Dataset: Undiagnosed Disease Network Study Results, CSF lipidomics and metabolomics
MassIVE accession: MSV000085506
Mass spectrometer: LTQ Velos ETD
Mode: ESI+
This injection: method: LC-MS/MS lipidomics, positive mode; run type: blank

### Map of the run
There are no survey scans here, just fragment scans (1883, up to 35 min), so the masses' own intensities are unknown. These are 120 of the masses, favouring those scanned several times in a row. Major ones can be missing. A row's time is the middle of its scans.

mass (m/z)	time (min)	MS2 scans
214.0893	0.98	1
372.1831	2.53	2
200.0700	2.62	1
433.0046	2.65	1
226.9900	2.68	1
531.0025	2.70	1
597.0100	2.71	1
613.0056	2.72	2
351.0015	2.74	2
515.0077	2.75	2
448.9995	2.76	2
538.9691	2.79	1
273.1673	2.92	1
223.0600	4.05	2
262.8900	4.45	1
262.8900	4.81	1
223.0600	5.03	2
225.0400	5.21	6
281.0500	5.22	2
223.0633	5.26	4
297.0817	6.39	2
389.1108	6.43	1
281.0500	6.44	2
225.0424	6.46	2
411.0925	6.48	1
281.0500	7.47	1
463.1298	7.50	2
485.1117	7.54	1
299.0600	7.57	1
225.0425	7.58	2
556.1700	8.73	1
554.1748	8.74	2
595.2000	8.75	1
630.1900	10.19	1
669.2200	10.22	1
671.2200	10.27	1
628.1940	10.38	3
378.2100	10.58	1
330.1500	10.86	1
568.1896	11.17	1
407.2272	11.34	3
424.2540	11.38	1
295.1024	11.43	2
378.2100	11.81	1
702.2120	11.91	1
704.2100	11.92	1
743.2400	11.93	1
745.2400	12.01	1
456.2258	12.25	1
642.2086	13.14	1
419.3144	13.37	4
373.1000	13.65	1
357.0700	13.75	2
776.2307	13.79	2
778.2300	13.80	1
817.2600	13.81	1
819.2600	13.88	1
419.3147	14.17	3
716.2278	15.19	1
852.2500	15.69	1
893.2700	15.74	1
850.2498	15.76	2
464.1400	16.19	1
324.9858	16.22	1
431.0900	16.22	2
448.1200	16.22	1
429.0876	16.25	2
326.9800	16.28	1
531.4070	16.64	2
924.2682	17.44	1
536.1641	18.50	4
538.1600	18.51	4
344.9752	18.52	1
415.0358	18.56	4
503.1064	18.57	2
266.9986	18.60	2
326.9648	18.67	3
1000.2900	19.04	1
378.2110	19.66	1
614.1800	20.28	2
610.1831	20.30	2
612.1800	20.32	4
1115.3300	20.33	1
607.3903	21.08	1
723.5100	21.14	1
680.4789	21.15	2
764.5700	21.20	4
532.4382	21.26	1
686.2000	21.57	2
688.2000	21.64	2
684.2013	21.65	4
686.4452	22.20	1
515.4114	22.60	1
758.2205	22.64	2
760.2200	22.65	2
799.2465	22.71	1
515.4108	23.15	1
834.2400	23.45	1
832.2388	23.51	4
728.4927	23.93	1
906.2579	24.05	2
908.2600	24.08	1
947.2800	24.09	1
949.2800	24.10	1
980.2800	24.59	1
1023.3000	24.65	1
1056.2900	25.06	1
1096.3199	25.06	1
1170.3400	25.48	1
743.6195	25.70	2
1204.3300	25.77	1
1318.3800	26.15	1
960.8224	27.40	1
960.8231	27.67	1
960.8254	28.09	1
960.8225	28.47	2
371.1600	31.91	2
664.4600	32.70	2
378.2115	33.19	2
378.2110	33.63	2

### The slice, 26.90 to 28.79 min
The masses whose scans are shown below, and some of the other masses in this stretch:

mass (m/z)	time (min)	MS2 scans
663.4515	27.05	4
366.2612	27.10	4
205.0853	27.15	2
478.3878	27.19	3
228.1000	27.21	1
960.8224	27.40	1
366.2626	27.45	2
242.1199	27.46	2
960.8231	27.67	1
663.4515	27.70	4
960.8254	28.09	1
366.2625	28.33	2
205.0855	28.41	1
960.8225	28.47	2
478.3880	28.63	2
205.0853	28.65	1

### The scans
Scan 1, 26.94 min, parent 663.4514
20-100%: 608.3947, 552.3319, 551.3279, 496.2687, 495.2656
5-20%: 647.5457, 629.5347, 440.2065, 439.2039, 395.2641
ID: Likely Tris(2,4-di-tert-butylphenyl)phosphate, CC(C)(C)c1ccc(OP(=O)(Oc2ccc(C(C)(C)C)cc2C(C)(C)C)Oc2ccc(C(C)(C)C)cc2C(C)(C)C)c(C(C)(C)C)c1 (C42H63O4P, [M+H]+).

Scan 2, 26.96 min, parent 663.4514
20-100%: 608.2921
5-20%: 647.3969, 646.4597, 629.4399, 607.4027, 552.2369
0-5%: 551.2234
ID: Ion formula C42H64O4P+; adduct and structure open. This scan alone may not settle the call. Much of the strong signal is not assigned to this ion.

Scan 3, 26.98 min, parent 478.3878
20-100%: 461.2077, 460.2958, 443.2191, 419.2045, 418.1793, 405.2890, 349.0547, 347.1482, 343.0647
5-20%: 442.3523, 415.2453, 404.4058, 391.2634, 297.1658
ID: Tentative composition C29H52NO4+. This scan alone may not settle the call. Much of the strong signal is not assigned to this ion.

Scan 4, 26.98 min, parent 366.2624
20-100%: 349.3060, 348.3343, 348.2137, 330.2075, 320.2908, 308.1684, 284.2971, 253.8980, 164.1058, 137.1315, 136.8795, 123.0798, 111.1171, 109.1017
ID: Tentative composition C21H36NO4+. This scan alone may not settle the call.

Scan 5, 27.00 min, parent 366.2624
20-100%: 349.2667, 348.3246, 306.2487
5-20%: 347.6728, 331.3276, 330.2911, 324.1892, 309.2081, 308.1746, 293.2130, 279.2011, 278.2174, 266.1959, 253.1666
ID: Tentative composition C21H36NO4+. This scan alone may not settle the call. Much of the strong signal is not assigned to this ion.

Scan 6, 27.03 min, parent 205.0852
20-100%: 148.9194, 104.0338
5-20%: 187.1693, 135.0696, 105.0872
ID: Tentative composition C12H13O3+. This scan alone may not settle the call. Much of the strong signal is not assigned to this ion.

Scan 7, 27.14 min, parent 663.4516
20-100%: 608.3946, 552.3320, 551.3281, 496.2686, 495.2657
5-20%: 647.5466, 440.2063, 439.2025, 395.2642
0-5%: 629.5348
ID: Likely Tris(2,4-di-tert-butylphenyl)phosphate, CC(C)(C)c1ccc(OP(=O)(Oc2ccc(C(C)(C)C)cc2C(C)(C)C)Oc2ccc(C(C)(C)C)cc2C(C)(C)C)c(C(C)(C)C)c1 (C42H63O4P, [M+H]+).

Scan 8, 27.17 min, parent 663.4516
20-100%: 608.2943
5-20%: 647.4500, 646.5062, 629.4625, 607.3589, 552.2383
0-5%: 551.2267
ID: Ion formula C42H64O4P+; adduct and structure open. This scan alone may not settle the call. Much of the strong signal is not assigned to this ion.

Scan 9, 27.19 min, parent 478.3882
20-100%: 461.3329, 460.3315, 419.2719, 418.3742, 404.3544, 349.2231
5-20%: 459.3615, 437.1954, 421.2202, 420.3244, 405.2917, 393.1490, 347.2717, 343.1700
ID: Tentative composition C29H52NO4+. This scan alone may not settle the call. Much of the strong signal is not assigned to this ion.

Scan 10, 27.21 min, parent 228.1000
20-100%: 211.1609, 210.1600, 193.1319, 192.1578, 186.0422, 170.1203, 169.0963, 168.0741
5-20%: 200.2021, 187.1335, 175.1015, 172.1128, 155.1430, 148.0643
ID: By mass alone: 172.1128 C12H14N+. No formula scored well. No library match.

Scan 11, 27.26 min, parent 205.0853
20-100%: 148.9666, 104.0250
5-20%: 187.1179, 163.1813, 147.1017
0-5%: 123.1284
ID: Tentative composition C12H13O3+. This scan alone may not settle the call. Much of the strong signal is not assigned to this ion.

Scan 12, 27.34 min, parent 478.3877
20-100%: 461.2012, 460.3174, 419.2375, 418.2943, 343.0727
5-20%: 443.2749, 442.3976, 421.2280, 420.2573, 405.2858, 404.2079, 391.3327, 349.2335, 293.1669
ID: Tentative composition C29H52NO4+. This scan alone may not settle the call. Much of the strong signal is not assigned to this ion.

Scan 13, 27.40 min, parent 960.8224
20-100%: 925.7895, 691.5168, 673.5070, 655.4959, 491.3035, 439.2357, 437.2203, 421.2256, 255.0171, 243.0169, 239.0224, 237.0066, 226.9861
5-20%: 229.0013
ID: Losses from the precursor: H2O + NH3 to 925.7895. No formula scored well. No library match.

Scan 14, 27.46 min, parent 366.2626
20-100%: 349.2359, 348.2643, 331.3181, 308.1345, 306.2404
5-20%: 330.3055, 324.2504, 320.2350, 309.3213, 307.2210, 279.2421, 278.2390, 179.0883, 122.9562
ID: Losses from the precursor: NH3 to 349.2359, C2H4O2 to 306.2404. No formula scored well. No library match.

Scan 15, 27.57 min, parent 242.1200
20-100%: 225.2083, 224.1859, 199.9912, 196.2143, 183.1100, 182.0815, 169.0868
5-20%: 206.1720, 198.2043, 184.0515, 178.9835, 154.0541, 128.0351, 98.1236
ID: No formula scored well. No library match.

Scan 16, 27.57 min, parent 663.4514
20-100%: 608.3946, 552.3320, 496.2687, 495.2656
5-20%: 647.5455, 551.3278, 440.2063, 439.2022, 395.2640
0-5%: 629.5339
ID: Likely Tris(2,4-di-tert-butylphenyl)phosphate, CC(C)(C)c1ccc(OP(=O)(Oc2ccc(C(C)(C)C)cc2C(C)(C)C)Oc2ccc(C(C)(C)C)cc2C(C)(C)C)c(C(C)(C)C)c1 (C42H63O4P, [M+H]+).

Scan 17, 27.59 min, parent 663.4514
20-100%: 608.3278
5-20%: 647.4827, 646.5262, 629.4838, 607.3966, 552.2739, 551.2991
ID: Ion formula C42H64O4P+; adduct and structure open. This scan alone may not settle the call. Much of the strong signal is not assigned to this ion.

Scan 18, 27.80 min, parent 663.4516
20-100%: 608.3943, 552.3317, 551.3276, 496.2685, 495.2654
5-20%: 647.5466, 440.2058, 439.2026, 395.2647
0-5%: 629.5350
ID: Likely Tris(2,4-di-tert-butylphenyl)phosphate, CC(C)(C)c1ccc(OP(=O)(Oc2ccc(C(C)(C)C)cc2C(C)(C)C)Oc2ccc(C(C)(C)C)cc2C(C)(C)C)c(C(C)(C)C)c1 (C42H63O4P, [M+H]+).

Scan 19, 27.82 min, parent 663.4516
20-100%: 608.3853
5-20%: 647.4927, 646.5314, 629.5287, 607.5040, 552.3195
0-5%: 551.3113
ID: Ion formula C42H64O4P+; adduct and structure open. This scan alone may not settle the call. Much of the strong signal is not assigned to this ion.

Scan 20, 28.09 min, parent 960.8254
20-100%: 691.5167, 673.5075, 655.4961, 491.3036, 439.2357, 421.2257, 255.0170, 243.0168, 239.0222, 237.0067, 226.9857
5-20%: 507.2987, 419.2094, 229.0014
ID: No formula scored well. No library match.

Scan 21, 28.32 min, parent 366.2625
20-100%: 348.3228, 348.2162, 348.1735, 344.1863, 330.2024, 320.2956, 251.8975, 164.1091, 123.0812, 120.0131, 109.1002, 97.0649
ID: Tentative composition C21H36NO4+. This scan alone may not settle the call.

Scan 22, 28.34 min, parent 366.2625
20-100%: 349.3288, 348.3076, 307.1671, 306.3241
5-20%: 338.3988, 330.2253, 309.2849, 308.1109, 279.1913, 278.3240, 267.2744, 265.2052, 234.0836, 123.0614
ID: Tentative composition C21H36NO4+. This scan alone may not settle the call. Much of the strong signal is not assigned to this ion.

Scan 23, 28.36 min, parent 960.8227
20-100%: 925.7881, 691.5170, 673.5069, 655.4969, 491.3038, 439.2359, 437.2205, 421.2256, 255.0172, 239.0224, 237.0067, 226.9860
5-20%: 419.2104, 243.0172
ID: Losses from the precursor: H2O + NH3 to 925.7881. No formula scored well. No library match.

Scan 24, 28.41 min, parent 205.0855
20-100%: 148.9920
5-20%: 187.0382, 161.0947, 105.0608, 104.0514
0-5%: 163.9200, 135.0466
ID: Ion formula C12H13O3+; adduct and structure open. This scan alone may not settle the call. Much of the strong signal is not assigned to this ion.

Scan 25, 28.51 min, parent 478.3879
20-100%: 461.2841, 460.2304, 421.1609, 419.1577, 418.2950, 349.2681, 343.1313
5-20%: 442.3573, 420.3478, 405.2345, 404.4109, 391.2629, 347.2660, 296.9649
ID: Tentative composition C29H52NO4+. This scan alone may not settle the call. Much of the strong signal is not assigned to this ion.

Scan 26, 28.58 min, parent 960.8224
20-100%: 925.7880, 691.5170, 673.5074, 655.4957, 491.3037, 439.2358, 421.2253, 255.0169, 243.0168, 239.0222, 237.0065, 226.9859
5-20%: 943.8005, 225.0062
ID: Losses from the precursor: NH3 to 943.8005, H2O + NH3 to 925.7880. No formula scored well. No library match.

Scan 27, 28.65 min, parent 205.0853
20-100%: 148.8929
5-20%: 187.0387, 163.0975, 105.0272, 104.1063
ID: Tentative composition C12H13O3+. This scan alone may not settle the call. Much of the strong signal is not assigned to this ion.

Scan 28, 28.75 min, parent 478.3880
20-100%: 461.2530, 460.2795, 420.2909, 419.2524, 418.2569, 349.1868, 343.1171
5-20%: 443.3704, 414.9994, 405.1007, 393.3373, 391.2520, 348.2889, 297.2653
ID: Tentative composition C29H52NO4+. This scan alone may not settle the call. Much of the strong signal is not assigned to this ion.

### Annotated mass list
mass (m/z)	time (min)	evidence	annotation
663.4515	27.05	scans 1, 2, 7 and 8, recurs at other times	likely Tris(2,4-di-tert-butylphenyl)phosphate, C42H63O4P [M+H]+, usually a lab contaminant (perhaps background, or a peak's tail)
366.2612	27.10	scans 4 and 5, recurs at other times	tentatively C21H36NO4+ (perhaps background, or a peak's tail)
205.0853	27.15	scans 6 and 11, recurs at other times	tentatively C12H13O3+ (the spectrum may be mixed) (perhaps background, or a peak's tail)
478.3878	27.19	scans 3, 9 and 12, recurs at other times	tentatively C29H52NO4+ (the spectrum may be mixed) (perhaps background, or a peak's tail)
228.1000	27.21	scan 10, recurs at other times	unknown (perhaps background, or a peak's tail)
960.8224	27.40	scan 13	unknown
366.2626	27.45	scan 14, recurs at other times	unknown (perhaps background, or a peak's tail)
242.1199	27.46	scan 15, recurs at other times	unknown (perhaps background, or a peak's tail)
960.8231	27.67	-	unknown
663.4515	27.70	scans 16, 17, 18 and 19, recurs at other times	likely Tris(2,4-di-tert-butylphenyl)phosphate, C42H63O4P [M+H]+, usually a lab contaminant (perhaps background, or a peak's tail)
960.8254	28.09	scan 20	unknown
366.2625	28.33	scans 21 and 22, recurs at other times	tentatively C21H36NO4+ (perhaps background, or a peak's tail)
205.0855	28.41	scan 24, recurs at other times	probably C12H13O3+ (the spectrum may be mixed) (perhaps background, or a peak's tail)
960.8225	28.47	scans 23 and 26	unknown
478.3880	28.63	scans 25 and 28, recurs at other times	tentatively C29H52NO4+ (the spectrum may be mixed) (perhaps background, or a peak's tail)
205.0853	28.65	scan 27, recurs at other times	tentatively C12H13O3+ (the spectrum may be mixed) (perhaps background, or a peak's tail)